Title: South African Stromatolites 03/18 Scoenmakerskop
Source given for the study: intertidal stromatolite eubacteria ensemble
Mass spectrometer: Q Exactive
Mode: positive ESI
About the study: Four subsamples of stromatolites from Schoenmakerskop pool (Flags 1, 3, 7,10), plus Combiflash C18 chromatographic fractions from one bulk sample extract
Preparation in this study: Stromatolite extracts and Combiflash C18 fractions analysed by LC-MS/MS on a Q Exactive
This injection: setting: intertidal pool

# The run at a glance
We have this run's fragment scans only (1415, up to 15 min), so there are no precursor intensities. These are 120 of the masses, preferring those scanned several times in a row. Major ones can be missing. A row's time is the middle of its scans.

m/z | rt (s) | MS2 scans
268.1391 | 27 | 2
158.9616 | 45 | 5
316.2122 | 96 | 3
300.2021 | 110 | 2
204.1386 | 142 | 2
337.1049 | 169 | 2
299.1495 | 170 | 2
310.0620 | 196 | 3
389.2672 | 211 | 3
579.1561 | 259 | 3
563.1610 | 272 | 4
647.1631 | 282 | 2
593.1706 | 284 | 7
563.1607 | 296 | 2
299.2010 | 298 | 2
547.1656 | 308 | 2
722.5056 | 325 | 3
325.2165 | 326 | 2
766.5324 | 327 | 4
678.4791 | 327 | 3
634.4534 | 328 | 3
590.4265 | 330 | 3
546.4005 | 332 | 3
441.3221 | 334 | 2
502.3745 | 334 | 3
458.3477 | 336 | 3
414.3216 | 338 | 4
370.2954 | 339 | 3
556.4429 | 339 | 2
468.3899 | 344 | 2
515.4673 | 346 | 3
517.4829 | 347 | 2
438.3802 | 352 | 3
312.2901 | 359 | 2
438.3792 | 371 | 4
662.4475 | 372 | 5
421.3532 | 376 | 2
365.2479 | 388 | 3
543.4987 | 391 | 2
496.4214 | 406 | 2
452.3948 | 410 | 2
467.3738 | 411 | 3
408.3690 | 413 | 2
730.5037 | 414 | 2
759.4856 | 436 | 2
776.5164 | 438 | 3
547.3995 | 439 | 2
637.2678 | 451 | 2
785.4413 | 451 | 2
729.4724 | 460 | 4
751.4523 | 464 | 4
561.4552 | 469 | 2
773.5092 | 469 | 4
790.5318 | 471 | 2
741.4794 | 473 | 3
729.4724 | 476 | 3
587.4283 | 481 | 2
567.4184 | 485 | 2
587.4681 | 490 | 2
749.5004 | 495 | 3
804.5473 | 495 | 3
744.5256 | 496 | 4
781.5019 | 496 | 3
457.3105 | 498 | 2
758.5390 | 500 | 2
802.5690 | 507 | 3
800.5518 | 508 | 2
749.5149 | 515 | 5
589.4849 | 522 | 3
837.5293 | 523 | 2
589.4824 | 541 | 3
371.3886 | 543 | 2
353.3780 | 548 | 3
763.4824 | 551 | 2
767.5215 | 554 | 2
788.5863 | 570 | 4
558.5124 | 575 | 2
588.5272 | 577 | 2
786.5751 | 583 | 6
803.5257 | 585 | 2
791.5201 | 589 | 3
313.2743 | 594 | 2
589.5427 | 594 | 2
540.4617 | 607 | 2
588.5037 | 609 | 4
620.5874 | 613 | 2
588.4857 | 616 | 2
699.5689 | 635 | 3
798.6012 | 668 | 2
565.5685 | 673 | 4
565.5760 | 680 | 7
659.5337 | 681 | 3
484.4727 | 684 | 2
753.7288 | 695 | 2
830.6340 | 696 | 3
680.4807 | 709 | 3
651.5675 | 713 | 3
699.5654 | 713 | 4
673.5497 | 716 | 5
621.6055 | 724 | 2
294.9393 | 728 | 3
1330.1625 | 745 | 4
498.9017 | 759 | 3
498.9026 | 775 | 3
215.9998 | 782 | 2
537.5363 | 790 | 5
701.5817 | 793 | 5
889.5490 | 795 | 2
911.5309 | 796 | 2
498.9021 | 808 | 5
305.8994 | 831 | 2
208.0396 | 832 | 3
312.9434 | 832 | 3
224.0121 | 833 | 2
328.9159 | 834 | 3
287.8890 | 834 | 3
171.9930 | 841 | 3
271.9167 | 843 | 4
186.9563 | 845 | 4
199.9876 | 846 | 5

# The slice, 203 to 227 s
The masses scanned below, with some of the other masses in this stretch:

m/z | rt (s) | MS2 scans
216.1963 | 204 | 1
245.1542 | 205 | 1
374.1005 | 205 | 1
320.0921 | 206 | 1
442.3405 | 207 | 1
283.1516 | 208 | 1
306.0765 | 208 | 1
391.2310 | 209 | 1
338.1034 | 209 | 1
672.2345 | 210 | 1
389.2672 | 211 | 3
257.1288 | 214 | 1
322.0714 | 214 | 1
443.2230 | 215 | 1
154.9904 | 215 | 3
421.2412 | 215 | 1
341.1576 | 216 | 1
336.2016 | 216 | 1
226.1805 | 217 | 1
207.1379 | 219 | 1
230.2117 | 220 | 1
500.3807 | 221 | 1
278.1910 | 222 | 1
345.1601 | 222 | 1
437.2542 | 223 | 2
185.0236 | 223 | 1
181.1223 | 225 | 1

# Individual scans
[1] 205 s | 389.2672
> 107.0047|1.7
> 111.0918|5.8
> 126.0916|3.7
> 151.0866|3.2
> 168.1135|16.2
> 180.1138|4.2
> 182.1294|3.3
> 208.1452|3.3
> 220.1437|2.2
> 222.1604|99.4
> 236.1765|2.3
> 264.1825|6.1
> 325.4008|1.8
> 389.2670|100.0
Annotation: Ion formula probably C20H33N6O2+.
Fragment ions: m/z 389.2670 precursor; m/z 264.1825 C13H22N5O+; m/z 222.1604 C12H20N3O+; m/z 180.1138 C9H14N3O+; m/z 168.1135 C8H14N3O+; m/z 111.0918 C6H11N2+

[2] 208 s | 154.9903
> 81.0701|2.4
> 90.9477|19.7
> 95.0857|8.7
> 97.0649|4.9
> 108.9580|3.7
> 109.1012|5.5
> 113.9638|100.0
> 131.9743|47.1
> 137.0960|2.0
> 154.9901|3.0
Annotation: Likely iron adduct ion: FeC4H7N2O+.

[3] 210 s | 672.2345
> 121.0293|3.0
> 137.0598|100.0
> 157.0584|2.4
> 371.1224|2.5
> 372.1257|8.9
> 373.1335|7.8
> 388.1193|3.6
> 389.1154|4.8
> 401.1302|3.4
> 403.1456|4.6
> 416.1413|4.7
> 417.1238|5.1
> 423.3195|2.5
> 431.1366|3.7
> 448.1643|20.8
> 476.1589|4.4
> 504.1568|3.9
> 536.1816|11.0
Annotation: Ion formula probably C26H42NO19+.
Fragment ions: m/z 536.1816 C18H34NO17+; m/z 417.1238 C14H25O14+; m/z 416.1413 C14H26NO13+; m/z 403.1456 C14H27O13+; m/z 373.1335 C13H25O12+; m/z 137.0598 C8H9O2+

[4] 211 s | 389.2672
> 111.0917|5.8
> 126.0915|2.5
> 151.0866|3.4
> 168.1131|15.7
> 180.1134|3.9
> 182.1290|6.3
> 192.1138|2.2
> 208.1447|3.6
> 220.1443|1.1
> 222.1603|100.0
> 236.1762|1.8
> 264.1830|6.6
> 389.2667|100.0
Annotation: Ion formula probably C20H33N6O2+.
Fragment ions: m/z 389.2667 precursor; m/z 264.1830 C13H22N5O+; m/z 222.1603 C12H20N3O+; m/z 182.1290 C9H16N3O+; m/z 168.1131 C8H14N3O+; m/z 111.0917 C6H11N2+

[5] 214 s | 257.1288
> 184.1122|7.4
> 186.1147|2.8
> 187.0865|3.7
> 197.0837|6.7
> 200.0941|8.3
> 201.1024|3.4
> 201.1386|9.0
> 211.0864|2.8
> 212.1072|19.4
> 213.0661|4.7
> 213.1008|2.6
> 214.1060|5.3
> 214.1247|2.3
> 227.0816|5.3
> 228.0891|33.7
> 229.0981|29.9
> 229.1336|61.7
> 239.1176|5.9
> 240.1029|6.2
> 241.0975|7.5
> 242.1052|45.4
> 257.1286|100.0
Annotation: Composition C15H17N2O2+; not identified further.
Fragment ions: m/z 257.1286 precursor; m/z 242.1052 C14H14N2O2+•; m/z 241.0975 C14H13N2O2+ (CH4 lost); m/z 240.1029 C15H14NO2+ (NH3 lost); m/z 239.1176 C15H15N2O+ (H2O lost); m/z 229.1336 C14H17N2O+ (CO lost); m/z 229.0981 C13H13N2O2+ (C2H4 lost); m/z 228.0891 C13H12N2O2+•; m/z 227.0816 C13H11N2O2+ (C2H6 lost); m/z 213.0661 C12H9N2O2+ (C3H8 lost); m/z 212.1072 C14H14NO+ (CH3NO lost); m/z 211.0864 C13H11N2O+ (C2H6O lost); m/z 201.1386 C13H17N2+ (C2O2 lost); m/z 201.1024 C12H13N2O+ (C3H4O lost); m/z 200.0941 C12H12N2O+•; m/z 197.0837 C13H11NO+•; m/z 187.0865 C11H11N2O+ (C4H6O lost); m/z 184.1122 C13H14N+ (C2H3NO2 lost)

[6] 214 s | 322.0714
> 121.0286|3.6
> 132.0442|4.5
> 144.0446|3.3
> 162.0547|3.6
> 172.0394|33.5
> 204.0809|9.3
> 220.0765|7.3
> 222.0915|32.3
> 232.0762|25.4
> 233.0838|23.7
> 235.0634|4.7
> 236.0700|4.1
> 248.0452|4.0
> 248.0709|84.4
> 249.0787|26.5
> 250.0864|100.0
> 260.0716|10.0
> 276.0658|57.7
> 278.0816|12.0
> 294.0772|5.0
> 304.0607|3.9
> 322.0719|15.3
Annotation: Likely formula C18H11NO5 ([M+H]+, ion C18H12NO5+).
Fragment ions: m/z 322.0719 precursor; m/z 294.0772 C17H12NO4+ (CO lost); m/z 278.0816 C17H12NO3+ (CO2 lost); m/z 276.0658 C17H10NO3+ (CH2O2 lost); m/z 260.0716 C17H10NO2+ (CH2O3 lost); m/z 250.0864 C16H12NO2+ (C2O3 lost); m/z 249.0787 C16H11NO2+•; m/z 248.0709 C16H10NO2+ (C2H2O3 lost); m/z 236.0700 C15H10NO2+ (C3H2O3 lost); m/z 233.0838 C16H11NO+•; m/z 232.0762 C16H10NO+ (C2H2O4 lost); m/z 222.0915 C15H12NO+ (C3O4 lost); m/z 220.0765 C15H10NO+; m/z 204.0809 C15H10N+; m/z 172.0394 C10H6NO2+; m/z 132.0442 C8H6NO+

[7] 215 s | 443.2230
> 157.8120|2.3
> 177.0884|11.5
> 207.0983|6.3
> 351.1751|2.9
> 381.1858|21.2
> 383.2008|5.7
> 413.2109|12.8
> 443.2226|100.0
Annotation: [M+Na]+ of C16H32N6O7; a weak lead is COCOCN(COC)c1nc(N(COC)COC)nc(N(COC)COC)n1 or something close to it.
Possible structures for C16H32N6O7 [M+Na]+ (probability): COCOCN(COC)c1nc(N(COC)COC)nc(N(COC)COC)n1: 0.27; COCN(COC)c1nc(N(COC)COC)nc(N(COC)COCCO)n1 (in silico): 0.12; none of these: 0.61
Fragment ions: m/z 443.2226 precursor; m/z 413.2109 C15H30N6NaO6+ (CH2O lost); m/z 383.2008 C14H28N6NaO5+ (C2H4O2 lost); m/z 381.1858 C14H26N6NaO5+ (C2H6O2 lost); m/z 351.1751 C13H24N6NaO4+ (C3H8O3 lost)

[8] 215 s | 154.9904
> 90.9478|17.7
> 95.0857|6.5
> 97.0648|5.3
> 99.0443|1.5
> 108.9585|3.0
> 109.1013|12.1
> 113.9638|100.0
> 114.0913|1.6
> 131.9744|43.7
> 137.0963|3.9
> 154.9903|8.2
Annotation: Likely iron adduct ion: FeC4H7N2O+.

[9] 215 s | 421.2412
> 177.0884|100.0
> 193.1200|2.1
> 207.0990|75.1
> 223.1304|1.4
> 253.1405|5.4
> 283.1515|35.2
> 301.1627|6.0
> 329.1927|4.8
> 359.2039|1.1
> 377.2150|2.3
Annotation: Appears at about the same time as scan 7, and together they fit one molecule, C16H32N6O7, as [M+Na]+ there and [M+H]+ here. Likely COCOCN(COC)c1nc(N(COC)COC)nc(N(COC)COC)n1 (C16H32N6O7, [M+H]+).
Possible structures for C16H32N6O7 [M+H]+ (probability): COCOCN(COC)c1nc(N(COC)COC)nc(N(COC)COC)n1: 0.76; none of these: 0.24
Fragment ions: m/z 329.1927 C13H25N6O4+ (C3H8O3 lost); m/z 301.1627 C11H21N6O4+; m/z 253.1405 C9H21N2O6+; m/z 207.0990 C8H11N6O+; m/z 177.0884 C7H9N6+

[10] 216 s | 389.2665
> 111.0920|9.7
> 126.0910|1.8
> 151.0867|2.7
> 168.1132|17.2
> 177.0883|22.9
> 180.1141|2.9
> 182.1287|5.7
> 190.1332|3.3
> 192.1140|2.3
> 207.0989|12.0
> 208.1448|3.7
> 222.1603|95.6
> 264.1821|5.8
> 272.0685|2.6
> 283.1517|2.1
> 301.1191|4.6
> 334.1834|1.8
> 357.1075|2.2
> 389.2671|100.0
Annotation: Ion formula probably C20H33N6O2+.
Fragment ions: m/z 389.2671 precursor; m/z 264.1821 C13H22N5O+; m/z 222.1603 C12H20N3O+; m/z 207.0989 C8H11N6O+; m/z 182.1287 C9H16N3O+; m/z 177.0883 C7H9N6+; m/z 168.1132 C8H14N3O+; m/z 111.0920 C6H11N2+

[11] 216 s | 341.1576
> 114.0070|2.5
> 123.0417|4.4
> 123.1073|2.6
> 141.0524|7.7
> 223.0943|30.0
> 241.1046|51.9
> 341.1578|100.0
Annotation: Likely formula C15H26O7 ([M+Na]+, ion C15H26NaO7+).
Fragment ions: m/z 341.1578 precursor; m/z 241.1046 C10H18NaO5+; m/z 223.0943 C10H16NaO4+; m/z 141.0524 C5H10NaO3+; m/z 123.0417 C5H8NaO2+

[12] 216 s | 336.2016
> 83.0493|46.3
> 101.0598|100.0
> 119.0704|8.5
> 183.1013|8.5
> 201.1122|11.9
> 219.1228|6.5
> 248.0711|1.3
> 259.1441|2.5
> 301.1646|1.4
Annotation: Comes out with scan 11, and together they fit one molecule, C15H26O7, as [M+Na]+ there and [M+NH4]+ here. That would make the ion C15H30NO7+.
Fragment ions: m/z 219.1228 C10H19O5+; m/z 201.1122 C10H17O4+; m/z 183.1013 C10H15O3+; m/z 119.0704 C5H11O3+; m/z 101.0598 C5H9O2+; m/z 83.0493 C5H7O+

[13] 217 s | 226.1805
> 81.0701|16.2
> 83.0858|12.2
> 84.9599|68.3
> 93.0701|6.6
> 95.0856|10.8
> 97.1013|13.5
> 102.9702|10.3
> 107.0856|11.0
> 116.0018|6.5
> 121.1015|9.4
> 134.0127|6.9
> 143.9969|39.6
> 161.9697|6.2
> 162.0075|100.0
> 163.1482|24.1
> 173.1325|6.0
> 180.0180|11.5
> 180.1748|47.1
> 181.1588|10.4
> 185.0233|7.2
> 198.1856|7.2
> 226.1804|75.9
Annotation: Ion formula probably C13H24NO2+. Some main peaks are unassigned, so the spectrum may be mixed.

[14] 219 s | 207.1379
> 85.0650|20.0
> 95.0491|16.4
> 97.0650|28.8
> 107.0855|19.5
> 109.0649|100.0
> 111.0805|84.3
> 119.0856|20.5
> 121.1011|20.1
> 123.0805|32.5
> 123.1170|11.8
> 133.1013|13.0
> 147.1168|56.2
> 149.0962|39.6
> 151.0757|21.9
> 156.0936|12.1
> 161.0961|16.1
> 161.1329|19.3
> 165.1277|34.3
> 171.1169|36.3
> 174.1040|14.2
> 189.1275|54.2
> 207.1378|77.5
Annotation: Composition C13H19O2+; not identified further.
Fragment ions: m/z 207.1378 precursor; m/z 189.1275 C13H17O+ (H2O lost); m/z 174.1040 C12H14O+•; m/z 171.1169 C13H15+ (2 H2O lost); m/z 165.1277 C11H17O+ (C2H2O lost); m/z 161.1329 C12H17+ (CH2O2 lost); m/z 161.0961 C11H13O+ (C2H6O lost); m/z 156.0936 C12H12+•; m/z 151.0757 C9H11O2+ (C4H8 lost); m/z 149.0962 C10H13O+ (C3H6O lost); m/z 147.1168 C11H15+ (C2H4O2 lost); m/z 133.1013 C10H13+ (C3H6O2 lost); m/z 123.1170 C9H15+ (C4H4O2 lost); m/z 123.0805 C8H11O+ (C5H8O lost); m/z 121.1011 C9H13+ (C4H6O2 lost); m/z 119.0856 C9H11+ (C4H8O2 lost); m/z 111.0805 C7H11O+ (C6H8O lost); m/z 109.0649 C7H9O+ (C6H10O lost); m/z 107.0855 C8H11+; m/z 97.0650 C6H9O+; m/z 95.0491 C6H7O+; m/z 85.0650 C5H9O+

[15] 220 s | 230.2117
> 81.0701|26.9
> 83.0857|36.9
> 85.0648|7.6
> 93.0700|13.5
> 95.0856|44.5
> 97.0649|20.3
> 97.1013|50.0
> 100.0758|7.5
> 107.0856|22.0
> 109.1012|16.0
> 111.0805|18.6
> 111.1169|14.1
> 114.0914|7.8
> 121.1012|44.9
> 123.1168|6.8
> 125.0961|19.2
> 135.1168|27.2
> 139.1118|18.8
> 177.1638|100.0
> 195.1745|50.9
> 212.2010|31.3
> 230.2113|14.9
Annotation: Composition C13H28NO2+; not identified further. Class: Fatty Acyls.
Fragment ions: m/z 230.2113 precursor; m/z 212.2010 C13H26NO+ (H2O lost); m/z 195.1745 C13H23O+ (H2O + NH3 lost); m/z 177.1638 C13H21+ (2 H2O + NH3 lost); m/z 135.1168 C10H15+; m/z 125.0961 C8H13O+; m/z 123.1168 C9H15+; m/z 121.1012 C9H13+; m/z 114.0914 C6H12NO+; m/z 111.1169 C8H15+; m/z 111.0805 C7H11O+; m/z 109.1012 C8H13+; m/z 107.0856 C8H11+; m/z 100.0758 C5H10NO+; m/z 97.1013 C7H13+; m/z 97.0649 C6H9O+; m/z 95.0856 C7H11+; m/z 93.0700 C7H9+; m/z 85.0648 C5H9O+; m/z 83.0857 C6H11+; m/z 81.0701 C6H9+

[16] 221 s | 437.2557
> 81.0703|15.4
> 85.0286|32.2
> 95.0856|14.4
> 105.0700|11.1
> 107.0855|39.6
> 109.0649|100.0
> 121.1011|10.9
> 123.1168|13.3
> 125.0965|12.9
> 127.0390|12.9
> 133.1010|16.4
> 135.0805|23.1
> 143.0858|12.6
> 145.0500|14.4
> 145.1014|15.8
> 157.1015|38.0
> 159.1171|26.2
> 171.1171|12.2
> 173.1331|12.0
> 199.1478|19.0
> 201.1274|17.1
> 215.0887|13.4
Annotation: Likely formula C24H36O7 ([M+H]+, ion C24H37O7+).
Fragment ions: m/z 201.1274 C14H17O+; m/z 199.1478 C15H19+; m/z 173.1331 C13H17+; m/z 171.1171 C13H15+; m/z 159.1171 C12H15+; m/z 157.1015 C12H13+; m/z 145.1014 C11H13+; m/z 145.0500 C6H9O4+; m/z 143.0858 C11H11+; m/z 135.0805 C9H11O+; m/z 133.1010 C10H13+; m/z 127.0390 C6H7O3+; m/z 125.0965 C8H13O+; m/z 123.1168 C9H15+; m/z 121.1011 C9H13+; m/z 109.0649 C7H9O+; m/z 107.0855 C8H11+; m/z 105.0700 C8H9+; m/z 95.0856 C7H11+; m/z 85.0286 C4H5O2+; m/z 81.0703 C6H9+

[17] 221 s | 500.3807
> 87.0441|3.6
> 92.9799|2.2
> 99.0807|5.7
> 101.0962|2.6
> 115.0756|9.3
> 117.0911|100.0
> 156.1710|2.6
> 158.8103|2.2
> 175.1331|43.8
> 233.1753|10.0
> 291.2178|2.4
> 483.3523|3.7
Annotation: Likely PPG (8), CC(O)COC(C)COC(C)COC(C)COC(C)COC(C)COC(C)COC(C)CO (C24H50O9, [M+NH4]+).
Possible structures for C24H50O9 [M+NH4]+ (probability): PPG (8), CC(O)COC(C)COC(C)COC(C)COC(C)COC(C)COC(C)COC(C)CO: 0.77; OCCCOCCCOCCCOCCCOCCCOCCCOCCCOCCCO: 0.05; CC(O)COC(C)COC(C)COC(C)COCC(C)OCC(C)OCC(C)OCC(C)O: 0.04; none of these: 0.14
Fragment ions: m/z 233.1753 C12H25O4+; m/z 175.1331 C9H19O3+; m/z 117.0911 C6H13O2+; m/z 115.0756 C6H11O2+; m/z 99.0807 C6H11O+

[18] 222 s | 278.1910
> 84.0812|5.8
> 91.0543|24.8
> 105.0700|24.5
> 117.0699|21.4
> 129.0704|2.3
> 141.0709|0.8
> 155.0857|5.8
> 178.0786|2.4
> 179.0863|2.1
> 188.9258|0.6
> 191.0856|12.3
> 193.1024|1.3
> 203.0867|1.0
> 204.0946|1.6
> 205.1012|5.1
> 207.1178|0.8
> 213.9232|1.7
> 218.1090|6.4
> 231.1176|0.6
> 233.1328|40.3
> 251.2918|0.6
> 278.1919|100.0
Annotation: Amitriptyline, C20H23N, [M+H]+, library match (level 2). SMILES CN(C)CCC=C1c2ccccc2CCc2ccccc21.
Fragment ions: m/z 278.1919 precursor; m/z 233.1328 C18H17+ (C2H7N lost); m/z 218.1090 C17H14+•; m/z 207.1178 C16H15+ (C4H9N lost); m/z 205.1012 C16H13+ (C4H11N lost); m/z 191.0856 C15H11+ (C5H13N lost); m/z 179.0863 C14H11+ (C6H13N lost); m/z 155.0857 C12H11+; m/z 141.0709 C11H9+; m/z 129.0704 C10H9+; m/z 117.0699 C9H9+; m/z 105.0700 C8H9+; m/z 91.0543 C7H7+ benzyl/tropylium; m/z 84.0812 C5H10N+

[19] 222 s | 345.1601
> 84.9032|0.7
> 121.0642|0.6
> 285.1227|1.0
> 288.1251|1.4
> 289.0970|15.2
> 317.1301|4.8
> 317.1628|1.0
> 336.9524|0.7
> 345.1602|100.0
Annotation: Likely formula C22H20N2O2 ([M+H]+, ion C22H21N2O2+).
Possible structures for C22H20N2O2 [M+H]+ (probability): Cn1c(=O)cc2c3c(c(N4CCCCC4)ccc31)C(=O)c1ccccc1-2: 0.20; none of these: 0.80
Fragment ions: m/z 345.1602 precursor; m/z 289.0970 C18H13N2O2+ (C4H8 lost); m/z 121.0642 C8H9O+

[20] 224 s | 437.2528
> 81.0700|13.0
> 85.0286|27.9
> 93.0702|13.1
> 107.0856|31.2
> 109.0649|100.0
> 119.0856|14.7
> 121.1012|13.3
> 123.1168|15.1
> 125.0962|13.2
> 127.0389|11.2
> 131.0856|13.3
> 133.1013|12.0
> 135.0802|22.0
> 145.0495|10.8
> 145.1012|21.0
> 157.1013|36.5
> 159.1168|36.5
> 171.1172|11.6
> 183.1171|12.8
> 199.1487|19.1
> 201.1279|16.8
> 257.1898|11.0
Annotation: Likely formula C24H36O7 ([M+H]+, ion C24H37O7+).
Fragment ions: m/z 257.1898 C18H25O+; m/z 201.1279 C14H17O+; m/z 199.1487 C15H19+; m/z 183.1171 C14H15+; m/z 171.1172 C13H15+; m/z 159.1168 C12H15+; m/z 157.1013 C12H13+; m/z 145.1012 C11H13+; m/z 145.0495 C6H9O4+; m/z 135.0802 C9H11O+; m/z 133.1013 C10H13+; m/z 131.0856 C10H11+; m/z 127.0389 C6H7O3+; m/z 125.0962 C8H13O+; m/z 123.1168 C9H15+; m/z 121.1012 C9H13+; m/z 119.0856 C9H11+; m/z 109.0649 C7H9O+; m/z 107.0856 C8H11+; m/z 93.0702 C7H9+; m/z 85.0286 C4H5O2+; m/z 81.0700 C6H9+

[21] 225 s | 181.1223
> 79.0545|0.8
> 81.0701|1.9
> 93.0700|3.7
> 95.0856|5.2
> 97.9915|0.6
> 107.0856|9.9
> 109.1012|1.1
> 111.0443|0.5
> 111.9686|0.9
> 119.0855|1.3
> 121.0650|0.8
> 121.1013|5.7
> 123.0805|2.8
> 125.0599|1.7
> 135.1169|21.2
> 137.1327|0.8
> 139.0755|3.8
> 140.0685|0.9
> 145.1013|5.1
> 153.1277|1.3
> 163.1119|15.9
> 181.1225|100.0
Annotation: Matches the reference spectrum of Dihydroactinidiolide. Formula C11H16O2, ion [M+H]+, structure CC1(C)CCCC2(C)OC(=O)C=C12.
Fragment ions: m/z 181.1225 precursor; m/z 163.1119 C11H15O+ (H2O lost); m/z 153.1277 C10H17O+ (CO lost); m/z 145.1013 C11H13+ (2 H2O lost); m/z 139.0755 C8H11O2+ (C3H6 lost); m/z 137.1327 C10H17+ (CO2 lost); m/z 135.1169 C10H15+ (CH2O2 lost); m/z 125.0599 C7H9O2+ (C4H8 lost); m/z 123.0805 C8H11O+ (C3H6O lost); m/z 121.1013 C9H13+ (C2H4O2 lost); m/z 119.0855 C9H11+ (C2H6O2 lost); m/z 109.1012 C8H13+ (C3H4O2 lost); m/z 107.0856 C8H11+ (C3H6O2 lost); m/z 95.0856 C7H11+ (C4H6O2 lost); m/z 93.0700 C7H9+ (C4H8O2 lost); m/z 81.0701 C6H9+

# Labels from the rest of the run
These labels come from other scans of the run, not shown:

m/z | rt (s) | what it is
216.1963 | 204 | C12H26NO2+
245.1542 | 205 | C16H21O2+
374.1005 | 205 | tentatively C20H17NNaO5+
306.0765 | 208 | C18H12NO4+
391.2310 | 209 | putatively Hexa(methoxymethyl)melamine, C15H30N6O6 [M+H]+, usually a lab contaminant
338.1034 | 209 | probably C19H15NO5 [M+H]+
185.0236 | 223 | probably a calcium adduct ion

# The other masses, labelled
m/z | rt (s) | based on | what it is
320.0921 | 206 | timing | probably [M+H-H2O]+ of the molecule that gives 338.1034 (C19H15NO5)
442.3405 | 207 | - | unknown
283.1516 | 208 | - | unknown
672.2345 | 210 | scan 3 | tentatively C26H42NO19+
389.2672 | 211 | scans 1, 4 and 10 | tentatively C20H33N6O2+
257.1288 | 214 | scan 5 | C15H17N2O2+
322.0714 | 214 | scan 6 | probably C18H11NO5 [M+H]+
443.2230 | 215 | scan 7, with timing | probably [M+Na]+ of the molecule that gives 421.2412 (likely COCOCN(COC)c1nc(N(COC)COC)nc(N(COC)COC)n1), usually a lab contaminant
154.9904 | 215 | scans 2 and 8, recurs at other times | probably an iron adduct ion (perhaps background, or a peak's tail)
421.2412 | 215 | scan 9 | likely COCOCN(COC)c1nc(N(COC)COC)nc(N(COC)COC)n1, C16H32N6O7 [M+H]+, usually a lab contaminant
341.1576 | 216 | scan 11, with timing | probably [M+Na]+ of the molecule that gives 336.2016 (C15H26O7)
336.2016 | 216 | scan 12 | probably C15H26O7 [M+NH4]+
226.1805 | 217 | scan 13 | tentatively C13H24NO2+ (the spectrum may be mixed)
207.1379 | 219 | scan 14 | C13H19O2+
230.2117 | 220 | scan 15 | C13H28NO2+
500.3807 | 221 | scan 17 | likely PPG (8), C24H50O9 [M+NH4]+, usually a lab contaminant
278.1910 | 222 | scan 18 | putatively Amitriptyline, C20H23N [M+H]+
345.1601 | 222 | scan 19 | probably C22H20N2O2 [M+H]+
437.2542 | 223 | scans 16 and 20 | probably C24H36O7 [M+H]+
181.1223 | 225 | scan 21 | putatively Dihydroactinidiolide, C11H16O2 [M+H]+

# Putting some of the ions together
- At 209 s, 2 masses probably come from one molecule, C19H15NO5: 338.1034 [M+H]+ and 320.0921 [M+H-H2O]+.
- At 215 s, 2 masses probably come from one molecule, likely COCOCN(COC)c1nc(N(COC)COC)nc(N(COC)COC)n1 (C16H32N6O7), usually a lab contaminant: 421.2412 [M+H]+ and 443.2230 [M+Na]+.
- At 216 s, 2 masses probably come from one molecule, C15H26O7: 336.2016 [M+NH4]+ and 341.1576 [M+Na]+.